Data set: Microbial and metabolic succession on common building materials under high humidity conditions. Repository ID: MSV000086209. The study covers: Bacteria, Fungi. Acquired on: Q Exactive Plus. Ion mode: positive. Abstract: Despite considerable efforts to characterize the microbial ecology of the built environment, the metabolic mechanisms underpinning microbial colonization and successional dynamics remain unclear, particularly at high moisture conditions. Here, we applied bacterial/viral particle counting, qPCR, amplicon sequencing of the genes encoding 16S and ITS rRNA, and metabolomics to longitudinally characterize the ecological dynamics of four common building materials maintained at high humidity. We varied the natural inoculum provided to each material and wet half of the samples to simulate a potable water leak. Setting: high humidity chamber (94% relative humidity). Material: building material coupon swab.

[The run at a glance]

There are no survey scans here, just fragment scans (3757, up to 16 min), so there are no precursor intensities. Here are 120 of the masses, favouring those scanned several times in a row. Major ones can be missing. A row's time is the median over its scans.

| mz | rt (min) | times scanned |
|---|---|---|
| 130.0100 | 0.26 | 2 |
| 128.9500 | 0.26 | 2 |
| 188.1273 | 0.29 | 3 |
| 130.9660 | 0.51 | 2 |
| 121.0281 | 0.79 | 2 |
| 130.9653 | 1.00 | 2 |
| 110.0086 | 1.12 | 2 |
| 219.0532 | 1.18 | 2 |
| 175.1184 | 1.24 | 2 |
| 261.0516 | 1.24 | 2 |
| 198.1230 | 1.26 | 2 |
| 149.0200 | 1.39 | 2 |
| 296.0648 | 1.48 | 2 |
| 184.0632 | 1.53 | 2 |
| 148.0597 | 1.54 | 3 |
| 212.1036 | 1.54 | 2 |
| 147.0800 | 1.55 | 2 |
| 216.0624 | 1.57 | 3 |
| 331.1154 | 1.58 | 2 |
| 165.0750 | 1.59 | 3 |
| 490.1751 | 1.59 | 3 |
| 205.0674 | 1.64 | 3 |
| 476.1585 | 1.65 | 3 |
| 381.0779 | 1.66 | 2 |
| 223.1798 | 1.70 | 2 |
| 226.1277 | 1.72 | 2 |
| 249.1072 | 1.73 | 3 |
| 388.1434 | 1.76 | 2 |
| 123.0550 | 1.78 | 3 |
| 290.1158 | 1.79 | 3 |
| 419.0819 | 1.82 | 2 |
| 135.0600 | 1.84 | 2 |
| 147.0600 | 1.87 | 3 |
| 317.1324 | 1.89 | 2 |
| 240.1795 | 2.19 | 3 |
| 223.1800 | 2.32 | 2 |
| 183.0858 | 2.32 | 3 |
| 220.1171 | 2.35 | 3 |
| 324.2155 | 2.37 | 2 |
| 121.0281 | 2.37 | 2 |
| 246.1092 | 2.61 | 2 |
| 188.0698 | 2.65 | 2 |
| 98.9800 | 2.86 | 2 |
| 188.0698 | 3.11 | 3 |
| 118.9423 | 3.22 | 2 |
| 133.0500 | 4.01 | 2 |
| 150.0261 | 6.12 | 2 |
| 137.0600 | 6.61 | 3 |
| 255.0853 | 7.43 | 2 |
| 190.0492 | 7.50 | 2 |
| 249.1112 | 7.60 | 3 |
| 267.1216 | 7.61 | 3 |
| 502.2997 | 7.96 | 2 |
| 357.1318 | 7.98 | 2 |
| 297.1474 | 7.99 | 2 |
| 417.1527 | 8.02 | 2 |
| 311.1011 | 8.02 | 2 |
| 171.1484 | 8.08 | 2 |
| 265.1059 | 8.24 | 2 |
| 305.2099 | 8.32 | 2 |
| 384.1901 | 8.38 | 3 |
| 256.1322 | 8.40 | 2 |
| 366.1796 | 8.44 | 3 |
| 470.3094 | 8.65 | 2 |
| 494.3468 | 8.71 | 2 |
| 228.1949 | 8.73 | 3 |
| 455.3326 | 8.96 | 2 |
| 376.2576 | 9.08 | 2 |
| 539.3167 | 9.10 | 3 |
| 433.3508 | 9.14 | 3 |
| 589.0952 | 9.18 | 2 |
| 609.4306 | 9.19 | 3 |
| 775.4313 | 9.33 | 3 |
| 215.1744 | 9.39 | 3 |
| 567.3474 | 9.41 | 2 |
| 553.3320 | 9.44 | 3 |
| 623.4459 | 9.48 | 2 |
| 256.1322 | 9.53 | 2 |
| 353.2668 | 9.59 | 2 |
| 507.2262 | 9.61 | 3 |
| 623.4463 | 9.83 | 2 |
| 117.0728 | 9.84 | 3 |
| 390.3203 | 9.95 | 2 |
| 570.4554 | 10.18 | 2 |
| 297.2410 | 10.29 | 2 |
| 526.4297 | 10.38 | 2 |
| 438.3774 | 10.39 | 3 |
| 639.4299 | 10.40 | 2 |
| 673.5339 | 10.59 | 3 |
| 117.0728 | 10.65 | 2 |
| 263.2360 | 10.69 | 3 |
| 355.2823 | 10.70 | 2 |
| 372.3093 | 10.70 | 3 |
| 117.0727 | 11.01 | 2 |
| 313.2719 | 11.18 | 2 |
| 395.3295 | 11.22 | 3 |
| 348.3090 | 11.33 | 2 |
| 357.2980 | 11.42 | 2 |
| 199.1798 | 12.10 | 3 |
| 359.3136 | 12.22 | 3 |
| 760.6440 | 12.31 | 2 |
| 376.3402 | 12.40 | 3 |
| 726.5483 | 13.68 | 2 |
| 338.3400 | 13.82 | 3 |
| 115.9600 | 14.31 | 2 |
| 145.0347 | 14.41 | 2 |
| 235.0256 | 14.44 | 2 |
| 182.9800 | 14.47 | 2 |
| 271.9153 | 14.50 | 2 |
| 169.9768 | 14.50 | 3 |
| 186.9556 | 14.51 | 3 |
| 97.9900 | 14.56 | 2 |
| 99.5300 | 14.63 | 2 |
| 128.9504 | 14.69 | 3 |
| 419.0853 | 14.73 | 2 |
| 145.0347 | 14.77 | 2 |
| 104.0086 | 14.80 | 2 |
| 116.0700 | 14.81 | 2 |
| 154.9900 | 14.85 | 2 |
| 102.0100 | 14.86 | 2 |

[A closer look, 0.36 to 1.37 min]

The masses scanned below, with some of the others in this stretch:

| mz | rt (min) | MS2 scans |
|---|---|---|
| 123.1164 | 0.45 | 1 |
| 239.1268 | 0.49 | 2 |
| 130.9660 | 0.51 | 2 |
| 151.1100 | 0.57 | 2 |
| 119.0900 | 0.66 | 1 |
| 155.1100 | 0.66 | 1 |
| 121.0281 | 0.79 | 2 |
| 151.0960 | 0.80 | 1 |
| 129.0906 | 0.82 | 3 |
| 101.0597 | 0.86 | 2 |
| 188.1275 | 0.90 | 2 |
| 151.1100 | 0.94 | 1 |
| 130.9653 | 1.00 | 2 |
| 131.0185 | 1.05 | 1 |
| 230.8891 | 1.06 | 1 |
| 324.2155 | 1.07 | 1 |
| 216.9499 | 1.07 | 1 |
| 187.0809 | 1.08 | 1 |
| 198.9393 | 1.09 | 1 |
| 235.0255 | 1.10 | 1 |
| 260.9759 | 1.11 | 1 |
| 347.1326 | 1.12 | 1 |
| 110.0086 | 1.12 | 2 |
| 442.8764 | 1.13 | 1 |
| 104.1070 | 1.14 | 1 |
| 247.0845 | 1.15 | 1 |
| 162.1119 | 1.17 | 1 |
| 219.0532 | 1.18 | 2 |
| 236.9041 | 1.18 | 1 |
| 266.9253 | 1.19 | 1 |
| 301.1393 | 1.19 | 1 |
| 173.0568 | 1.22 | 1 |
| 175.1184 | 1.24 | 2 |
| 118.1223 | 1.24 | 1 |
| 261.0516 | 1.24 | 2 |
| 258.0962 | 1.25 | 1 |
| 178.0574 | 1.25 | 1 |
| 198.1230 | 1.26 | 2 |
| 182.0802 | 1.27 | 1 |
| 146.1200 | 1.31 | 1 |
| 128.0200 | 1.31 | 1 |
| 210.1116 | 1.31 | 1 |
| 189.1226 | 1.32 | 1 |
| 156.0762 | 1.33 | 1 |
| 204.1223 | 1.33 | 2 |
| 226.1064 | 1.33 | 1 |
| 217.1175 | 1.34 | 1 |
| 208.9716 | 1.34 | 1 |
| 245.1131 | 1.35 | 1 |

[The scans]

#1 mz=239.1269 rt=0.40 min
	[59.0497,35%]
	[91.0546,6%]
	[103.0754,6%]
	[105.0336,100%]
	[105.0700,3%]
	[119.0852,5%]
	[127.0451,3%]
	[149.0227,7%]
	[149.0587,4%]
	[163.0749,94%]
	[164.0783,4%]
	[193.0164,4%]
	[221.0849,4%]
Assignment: Likely formula C13H18O4 ([M+H]+, ion C13H19O4+). (p = 0.99).
Assigned peaks:
- 163.0749 C10H11O2+ (loss of C3H8O2)
- 119.0852 C9H11+
- 105.0336 C7H5O+
- 103.0754 C5H11O2+
- 91.0546 C7H7+
- 59.0497 C3H7O+
Chance of each structure for C13H18O4 [M+H]+:
- 2-[2-(2-methoxyethoxy)ethoxy]-1-phenylethanone, COCCOCCOCC(=O)c1ccccc1 14%
- 1-(2-hydroxypropoxy)propan-2-yl benzoate, CC(O)COCC(C)OC(=O)c1ccccc1 9%
- none of these 77%

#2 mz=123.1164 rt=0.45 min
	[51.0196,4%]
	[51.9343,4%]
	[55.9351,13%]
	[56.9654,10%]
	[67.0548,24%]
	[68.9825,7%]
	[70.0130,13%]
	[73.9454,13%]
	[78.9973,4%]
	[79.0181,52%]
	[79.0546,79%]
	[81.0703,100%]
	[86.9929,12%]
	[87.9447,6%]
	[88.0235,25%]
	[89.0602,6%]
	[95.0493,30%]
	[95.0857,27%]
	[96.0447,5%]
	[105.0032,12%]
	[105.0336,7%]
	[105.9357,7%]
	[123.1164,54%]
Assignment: Ion formula C9H15+; adduct and structure open. Possibly formed in the source. (p = 0.95).
Assigned peaks:
- 123.1164 precursor
- 95.0857 C7H11+ (loss of C2H4)
- 81.0703 C6H9+ (loss of C3H6)
- 79.0546 C6H7+ (loss of C3H8)
- 67.0548 C5H7+ (loss of C4H8)

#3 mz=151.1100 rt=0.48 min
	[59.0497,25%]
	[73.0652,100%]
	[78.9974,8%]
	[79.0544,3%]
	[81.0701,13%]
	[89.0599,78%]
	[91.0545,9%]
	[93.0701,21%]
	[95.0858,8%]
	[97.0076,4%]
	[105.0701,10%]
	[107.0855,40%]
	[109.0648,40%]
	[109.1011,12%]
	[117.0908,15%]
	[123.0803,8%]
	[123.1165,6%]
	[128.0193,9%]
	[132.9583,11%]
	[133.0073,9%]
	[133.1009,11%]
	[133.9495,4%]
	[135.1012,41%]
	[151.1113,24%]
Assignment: Ion formula C10H15O+; adduct and structure open. (p = 0.92).
Assigned peaks:
- 151.1113 precursor
- 133.1009 C10H13+ (loss of H2O)
- 123.1165 C9H15+ (loss of CO)
- 123.0803 C8H11O+ (loss of C2H4)
- 109.1011 C8H13+ (loss of C2H2O)
- 109.0648 C7H9O+ (loss of C3H6)
- 107.0855 C8H11+ (loss of C2H4O)
- 105.0701 C8H9+ (loss of C2H6O)
- 95.0858 C7H11+ (loss of C3H4O)
- 93.0701 C7H9+ (loss of C3H6O)
- 91.0545 C7H7+ (loss of C3H8O)
- 81.0701 C6H9+ (loss of C4H6O)
- 73.0652 C4H9O+ (loss of C6H6)
- 59.0497 C3H7O+ (loss of C7H8)

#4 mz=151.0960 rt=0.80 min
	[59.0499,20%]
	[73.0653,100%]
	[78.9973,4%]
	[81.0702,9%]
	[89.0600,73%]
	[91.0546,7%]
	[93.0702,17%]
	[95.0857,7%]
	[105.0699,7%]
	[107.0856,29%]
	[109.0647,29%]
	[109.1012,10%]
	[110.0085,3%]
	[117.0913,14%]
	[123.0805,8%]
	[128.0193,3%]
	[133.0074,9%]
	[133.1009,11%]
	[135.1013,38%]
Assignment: Likely formula C6H14O4 ([M+H]+, ion C6H15O4+). (p = 0.97). Class: Organooxygen compounds.
Assigned peaks:
- 89.0600 C4H9O2+ (loss of C2H6O2)
- 73.0653 C4H9O+ (loss of C2H6O3)
- 59.0499 C3H7O+ (loss of C3H8O3)
Chance of each structure for C6H14O4 [M+H]+:
- Triethylene glycol, OCCOCCOCCO 21%
- 1-ethoxy-2-(2-hydroperoxyethoxy)ethane, CCOCCOCCOO 13%
- none of these 66%

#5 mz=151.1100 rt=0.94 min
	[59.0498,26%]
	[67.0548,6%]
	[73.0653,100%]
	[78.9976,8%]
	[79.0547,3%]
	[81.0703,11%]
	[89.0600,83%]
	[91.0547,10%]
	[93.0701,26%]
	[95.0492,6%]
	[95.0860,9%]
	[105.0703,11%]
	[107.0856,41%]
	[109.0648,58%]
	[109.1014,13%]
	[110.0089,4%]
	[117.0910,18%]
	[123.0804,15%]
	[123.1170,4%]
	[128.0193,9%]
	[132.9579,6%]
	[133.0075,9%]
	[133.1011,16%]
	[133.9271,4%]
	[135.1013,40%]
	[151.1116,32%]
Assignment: Ion formula C10H15O+; adduct and structure open. (p = 0.92).
Assigned peaks:
- 151.1116 precursor
- 133.1011 C10H13+ (loss of H2O)
- 123.0804 C8H11O+ (loss of C2H4)
- 109.1014 C8H13+ (loss of C2H2O)
- 109.0648 C7H9O+ (loss of C3H6)
- 107.0856 C8H11+ (loss of C2H4O)
- 105.0703 C8H9+ (loss of C2H6O)
- 95.0860 C7H11+ (loss of C3H4O)
- 95.0492 C6H7O+ (loss of C4H8)
- 93.0701 C7H9+ (loss of C3H6O)
- 91.0547 C7H7+ (loss of C3H8O)
- 81.0703 C6H9+ (loss of C4H6O)
- 73.0653 C4H9O+ (loss of C6H6)
- 67.0548 C5H7+ (loss of C5H8O)
- 59.0498 C3H7O+ (loss of C7H8)

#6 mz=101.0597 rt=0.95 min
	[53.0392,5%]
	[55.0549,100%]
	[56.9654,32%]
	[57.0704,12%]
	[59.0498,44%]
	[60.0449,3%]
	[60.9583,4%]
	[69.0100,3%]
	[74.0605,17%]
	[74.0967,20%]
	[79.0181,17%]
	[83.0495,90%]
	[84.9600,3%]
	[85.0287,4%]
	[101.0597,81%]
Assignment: Ion formula C5H9O2+; adduct and structure open. Possibly formed in the source. (p = 1.00).
Assigned peaks:
- 101.0597 precursor
- 85.0287 C4H5O2+ (loss of CH4)
- 83.0495 C5H7O+ (loss of H2O)
- 59.0498 C3H7O+ (loss of C2H2O)
- 57.0704 C4H9+ (loss of CO2)
- 55.0549 C4H7+ (loss of CH2O2)
- 53.0392 C4H5+ (loss of CH4O2)

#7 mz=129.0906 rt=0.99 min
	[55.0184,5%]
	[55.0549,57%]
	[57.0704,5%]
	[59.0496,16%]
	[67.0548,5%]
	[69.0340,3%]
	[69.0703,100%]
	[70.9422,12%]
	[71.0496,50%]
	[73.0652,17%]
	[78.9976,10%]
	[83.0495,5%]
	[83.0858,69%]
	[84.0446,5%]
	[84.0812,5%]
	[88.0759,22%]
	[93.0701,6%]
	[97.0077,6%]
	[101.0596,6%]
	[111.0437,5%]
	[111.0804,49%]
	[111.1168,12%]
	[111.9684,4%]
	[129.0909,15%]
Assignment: Likely formula C7H12O2 ([M+H]+, ion C7H13O2+). (p = 0.92).
Assigned peaks:
- 129.0909 precursor
- 111.0804 C7H11O+ (loss of H2O)
- 101.0596 C5H9O2+ (loss of C2H4)
- 93.0701 C7H9+ (loss of 2 H2O)
- 83.0858 C6H11+ (loss of CH2O2)
- 83.0495 C5H7O+ (loss of C2H6O)
- 73.0652 C4H9O+ (loss of C3H4O)
- 71.0496 C4H7O+ (loss of C3H6O)
- 69.0703 C5H9+ (loss of C2H4O2)
- 67.0548 C5H7+ (loss of C2H6O2)
- 59.0496 C3H7O+ (loss of C4H6O)
- 57.0704 C4H9+ (loss of C3H4O2)
- 55.0549 C4H7+ (loss of C3H6O2)
- 55.0184 C3H3O+ (loss of C4H10O)

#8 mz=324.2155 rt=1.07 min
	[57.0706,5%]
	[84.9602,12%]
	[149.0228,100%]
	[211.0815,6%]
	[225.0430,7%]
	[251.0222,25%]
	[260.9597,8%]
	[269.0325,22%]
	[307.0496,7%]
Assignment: Ion formula C18H30NO4+; adduct and structure open. (p = 0.92).
Assigned peaks:
- 149.0228 C8H5O3+
- 57.0706 C4H9+

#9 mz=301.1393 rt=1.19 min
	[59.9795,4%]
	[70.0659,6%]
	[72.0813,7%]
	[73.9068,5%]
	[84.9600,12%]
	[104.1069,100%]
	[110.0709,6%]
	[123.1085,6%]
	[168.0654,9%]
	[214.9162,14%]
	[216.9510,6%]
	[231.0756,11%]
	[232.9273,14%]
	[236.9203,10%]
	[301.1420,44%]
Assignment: Ion formula C16H22NaO4+; adduct and structure open. This ion alone may not settle the call. Some main peaks are unassigned, so the spectrum may be mixed.

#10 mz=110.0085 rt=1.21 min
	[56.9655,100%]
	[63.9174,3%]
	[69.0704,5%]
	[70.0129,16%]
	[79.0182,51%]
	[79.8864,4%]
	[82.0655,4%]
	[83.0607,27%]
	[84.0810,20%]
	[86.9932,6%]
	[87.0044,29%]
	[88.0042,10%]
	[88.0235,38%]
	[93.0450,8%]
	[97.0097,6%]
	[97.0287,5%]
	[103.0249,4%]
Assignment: Unknown.

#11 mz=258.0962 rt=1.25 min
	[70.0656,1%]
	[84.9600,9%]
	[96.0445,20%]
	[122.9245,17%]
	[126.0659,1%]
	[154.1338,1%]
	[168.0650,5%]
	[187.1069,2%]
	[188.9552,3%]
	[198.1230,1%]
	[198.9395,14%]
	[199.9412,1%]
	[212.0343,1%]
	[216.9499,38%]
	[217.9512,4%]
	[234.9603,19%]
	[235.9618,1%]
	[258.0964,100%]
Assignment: Neutral losses: C6H10O5 to 96.0445. Fragments with one fitting formula: 96.0445 C5H6NO+.

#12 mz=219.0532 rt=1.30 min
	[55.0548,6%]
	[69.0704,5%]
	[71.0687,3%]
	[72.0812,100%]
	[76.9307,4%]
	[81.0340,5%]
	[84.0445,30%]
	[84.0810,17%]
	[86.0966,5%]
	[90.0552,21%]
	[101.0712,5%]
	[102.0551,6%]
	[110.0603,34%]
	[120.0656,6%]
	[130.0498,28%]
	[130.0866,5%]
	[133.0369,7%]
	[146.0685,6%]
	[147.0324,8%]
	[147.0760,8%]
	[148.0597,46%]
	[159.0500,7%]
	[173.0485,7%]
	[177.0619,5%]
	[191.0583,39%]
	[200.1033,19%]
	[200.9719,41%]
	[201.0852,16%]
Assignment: Neutral losses: CO to 191.0583. Fragments with one fitting formula: 130.0866 C6H12NO2+, 130.0498 C5H8NO3+, 110.0603 C6H8NO+, 102.0551 C4H8NO2+, 90.0552 C3H8NO2+, 86.0966 C5H12N+, 84.0810 C5H10N+, 84.0445 C4H6NO+, 72.0812 C4H10N+, 69.0704 C5H9+, 55.0548 C4H7+. Commonly read as 84.0810 (lysine or pipecolate immonium), 84.0445 (glutamate or glutamine fragment), though other structures fit.

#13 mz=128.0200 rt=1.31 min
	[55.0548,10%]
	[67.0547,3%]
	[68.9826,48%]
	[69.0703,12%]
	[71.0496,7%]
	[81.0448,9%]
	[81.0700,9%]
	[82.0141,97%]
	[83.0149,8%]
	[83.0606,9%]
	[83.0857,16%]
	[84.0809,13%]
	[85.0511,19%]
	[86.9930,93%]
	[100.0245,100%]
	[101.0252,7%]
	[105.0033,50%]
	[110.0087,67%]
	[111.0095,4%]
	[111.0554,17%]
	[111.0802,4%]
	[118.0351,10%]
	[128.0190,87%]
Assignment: Likely magnesium adduct ion: MgC3H6NO3+. (p = 0.56)

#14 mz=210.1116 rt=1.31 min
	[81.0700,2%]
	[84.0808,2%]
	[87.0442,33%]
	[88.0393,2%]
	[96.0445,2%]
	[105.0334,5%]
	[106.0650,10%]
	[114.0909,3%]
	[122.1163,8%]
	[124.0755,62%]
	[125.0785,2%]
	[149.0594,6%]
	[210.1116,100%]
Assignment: Ion formula C11H16NO3+; adduct and structure open. (p = 0.99).
Assigned peaks:
- 210.1116 precursor
- 149.0594 C9H9O2+ (loss of C2H7NO)
- 124.0755 C7H10NO+ (loss of C4H6O2)
- 114.0909 C6H12NO+ (loss of C5H4O2)
- 106.0650 C7H8N+
- 105.0334 C7H5O+
- 87.0442 C4H7O2+

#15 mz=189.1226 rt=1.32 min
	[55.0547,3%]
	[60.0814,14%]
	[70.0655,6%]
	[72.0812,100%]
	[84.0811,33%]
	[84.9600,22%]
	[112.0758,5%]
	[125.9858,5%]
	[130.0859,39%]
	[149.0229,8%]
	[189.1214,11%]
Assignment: Likely formula C8H16N2O3 ([M+H]+, ion C8H17N2O3+). (p = 0.86).
Assigned peaks:
- 189.1214 precursor
- 130.0859 C6H12NO2+ (loss of C2H5NO)
- 112.0758 C6H10NO+ (loss of C2H7NO2)
- 84.0811 C5H10N+
- 72.0812 C4H10N+
- 70.0655 C4H8N+
- 60.0814 C3H10N+

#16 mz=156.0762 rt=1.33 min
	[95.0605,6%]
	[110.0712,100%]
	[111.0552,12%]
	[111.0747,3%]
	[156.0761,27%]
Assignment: C6H9N3O2, seen as [M+H]+; assigned to histidine, NC(Cc1c[nH]cn1)C(=O)O. (p = 0.91). Class: Carboxylic acids and derivatives.
Assigned peaks:
- 156.0761 precursor
- 111.0552 C5H7N2O+ (loss of CH3NO)
- 110.0712 C5H8N3+ histidine immonium
- 95.0605 C5H7N2+ (loss of CH3NO2)
Chance of each structure for C6H9N3O2 [M+H]+:
- histidine, NC(Cc1c[nH]cn1)C(=O)O 91%
- none of these 9%

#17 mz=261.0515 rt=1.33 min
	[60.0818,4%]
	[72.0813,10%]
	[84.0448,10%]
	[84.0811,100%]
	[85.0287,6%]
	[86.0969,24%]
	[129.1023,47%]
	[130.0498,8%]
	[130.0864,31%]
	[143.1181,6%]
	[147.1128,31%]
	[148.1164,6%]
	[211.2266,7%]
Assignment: Fragments with one fitting formula: 85.0287 C4H5O2+. Formula candidates: C9H13N2O5S+ 0.11.

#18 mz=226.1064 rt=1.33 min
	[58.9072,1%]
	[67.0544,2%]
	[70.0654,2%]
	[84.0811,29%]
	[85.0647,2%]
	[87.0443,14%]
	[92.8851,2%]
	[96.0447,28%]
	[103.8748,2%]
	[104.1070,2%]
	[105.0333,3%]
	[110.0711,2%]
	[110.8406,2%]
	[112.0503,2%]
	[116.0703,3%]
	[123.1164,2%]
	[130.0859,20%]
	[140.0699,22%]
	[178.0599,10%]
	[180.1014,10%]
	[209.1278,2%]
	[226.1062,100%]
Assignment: Ion formula C11H16NO4+; adduct and structure open. (p = 0.99).
Assigned peaks:
- 226.1062 precursor
- 180.1014 C10H14NO2+ (loss of CH2O2)
- 140.0699 C7H10NO2+ (loss of C4H6O2)
- 130.0859 C6H12NO2+ (loss of C5H4O2)
- 123.1164 C9H15+
- 116.0703 C5H10NO2+
- 105.0333 C7H5O+
- 96.0447 C5H6NO+
- 87.0443 C4H7O2+
- 85.0647 C5H9O+
- 84.0811 C5H10N+
- 70.0654 C4H8N+
- 67.0544 C5H7+

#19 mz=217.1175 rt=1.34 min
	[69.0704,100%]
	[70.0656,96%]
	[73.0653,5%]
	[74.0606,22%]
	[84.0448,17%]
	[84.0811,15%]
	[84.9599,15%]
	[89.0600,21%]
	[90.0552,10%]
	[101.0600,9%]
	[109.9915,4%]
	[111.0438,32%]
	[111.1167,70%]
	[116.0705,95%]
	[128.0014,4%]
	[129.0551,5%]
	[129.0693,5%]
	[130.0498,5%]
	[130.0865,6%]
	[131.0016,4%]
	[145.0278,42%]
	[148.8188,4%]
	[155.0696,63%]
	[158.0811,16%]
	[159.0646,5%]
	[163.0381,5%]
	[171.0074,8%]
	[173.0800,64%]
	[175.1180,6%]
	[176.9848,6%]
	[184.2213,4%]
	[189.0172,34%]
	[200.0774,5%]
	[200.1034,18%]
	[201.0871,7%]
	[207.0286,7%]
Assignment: Likely formula C9H16N2O4 ([M+H]+, ion C9H17N2O4+). (p = 0.93).
Assigned peaks:
- 201.0871 C8H13N2O4+ (loss of CH4)
- 173.0800 C8H13O4+ (loss of CH4N2)
- 159.0646 C7H11O4+ (loss of C2H6N2)
- 158.0811 C7H12NO3+ (loss of C2H5NO)
- 155.0696 C8H11O3+ (loss of CH6N2O)
- 130.0865 C6H12NO2+ (loss of C3H5NO2)
- 130.0498 C5H8NO3+ (loss of C4H9NO)
- 129.0551 C6H9O3+ (loss of C3H8N2O)
- 116.0705 C5H10NO2+
- 111.1167 C8H15+
- 111.0438 C6H7O2+
- 101.0600 C5H9O2+
- 90.0552 C3H8NO2+
- 89.0600 C4H9O2+
- 84.0811 C5H10N+
- 84.0448 C4H6NO+
- 74.0606 C3H8NO+
- 73.0653 C4H9O+
- 70.0656 C4H8N+
- 69.0704 C5H9+

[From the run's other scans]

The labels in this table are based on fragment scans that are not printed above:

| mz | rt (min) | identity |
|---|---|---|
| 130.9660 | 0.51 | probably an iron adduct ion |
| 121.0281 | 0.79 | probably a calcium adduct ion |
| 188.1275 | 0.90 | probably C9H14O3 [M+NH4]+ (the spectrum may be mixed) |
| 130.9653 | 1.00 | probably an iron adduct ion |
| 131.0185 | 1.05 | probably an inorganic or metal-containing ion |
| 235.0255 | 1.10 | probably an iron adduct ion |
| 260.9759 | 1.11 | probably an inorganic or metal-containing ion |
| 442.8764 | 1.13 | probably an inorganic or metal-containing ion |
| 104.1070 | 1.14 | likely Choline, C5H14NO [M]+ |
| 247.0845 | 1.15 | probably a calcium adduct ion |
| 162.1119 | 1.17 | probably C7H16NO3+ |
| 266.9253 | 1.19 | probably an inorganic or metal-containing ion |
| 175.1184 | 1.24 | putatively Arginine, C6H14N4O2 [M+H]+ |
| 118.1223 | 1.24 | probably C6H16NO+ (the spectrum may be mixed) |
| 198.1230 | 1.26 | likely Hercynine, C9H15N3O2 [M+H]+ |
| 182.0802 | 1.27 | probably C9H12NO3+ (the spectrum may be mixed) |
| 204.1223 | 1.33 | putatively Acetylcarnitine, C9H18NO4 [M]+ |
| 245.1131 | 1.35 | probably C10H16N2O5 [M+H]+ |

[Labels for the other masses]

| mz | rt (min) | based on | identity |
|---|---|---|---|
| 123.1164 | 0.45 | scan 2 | probably C9H15+ |
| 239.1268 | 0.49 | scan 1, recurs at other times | probably C13H18O4 [M+H]+ (perhaps background, or a peak's tail) |
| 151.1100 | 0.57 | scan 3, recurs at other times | C10H15O+ (perhaps background, or a peak's tail) |
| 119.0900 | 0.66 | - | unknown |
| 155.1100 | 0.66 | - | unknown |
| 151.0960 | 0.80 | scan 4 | probably C6H14O4 [M+H]+ |
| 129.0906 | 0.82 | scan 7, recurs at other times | probably C7H12O2 [M+H]+ (perhaps background, or a peak's tail) |
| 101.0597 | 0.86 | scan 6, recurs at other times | C5H9O2+ (perhaps background, or a peak's tail) |
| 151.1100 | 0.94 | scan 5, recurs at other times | C10H15O+ (perhaps background, or a peak's tail) |
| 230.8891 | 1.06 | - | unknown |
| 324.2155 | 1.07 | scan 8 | C18H30NO4+ |
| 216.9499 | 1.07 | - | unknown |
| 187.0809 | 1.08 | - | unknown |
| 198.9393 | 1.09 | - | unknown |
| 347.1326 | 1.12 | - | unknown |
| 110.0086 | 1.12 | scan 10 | unknown |
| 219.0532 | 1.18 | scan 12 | unknown |
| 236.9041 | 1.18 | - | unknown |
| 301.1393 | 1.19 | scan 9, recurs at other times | probably C16H22NaO4+ (the spectrum may be mixed) (perhaps background, or a peak's tail) |
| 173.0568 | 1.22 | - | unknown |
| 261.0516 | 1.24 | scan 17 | unknown |
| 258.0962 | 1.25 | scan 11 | unknown |
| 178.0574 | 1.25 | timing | probably [M+Na]+ of the molecule that gives 156.0762 (histidine) |
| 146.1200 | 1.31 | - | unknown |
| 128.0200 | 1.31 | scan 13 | probably a magnesium adduct ion |
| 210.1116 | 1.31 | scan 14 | C11H16NO3+ |
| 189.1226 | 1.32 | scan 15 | probably C8H16N2O3 [M+H]+ |
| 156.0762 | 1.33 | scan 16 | histidine, C6H9N3O2 [M+H]+ |
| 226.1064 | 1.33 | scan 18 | C11H16NO4+ |
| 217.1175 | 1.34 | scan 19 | probably C9H16N2O4 [M+H]+ |
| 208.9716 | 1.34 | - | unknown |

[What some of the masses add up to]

- At 1.33 min, 2 masses probably come from one molecule, histidine (C6H9N3O2): 156.0762 [M+H]+ and 178.0574 [M+Na]+.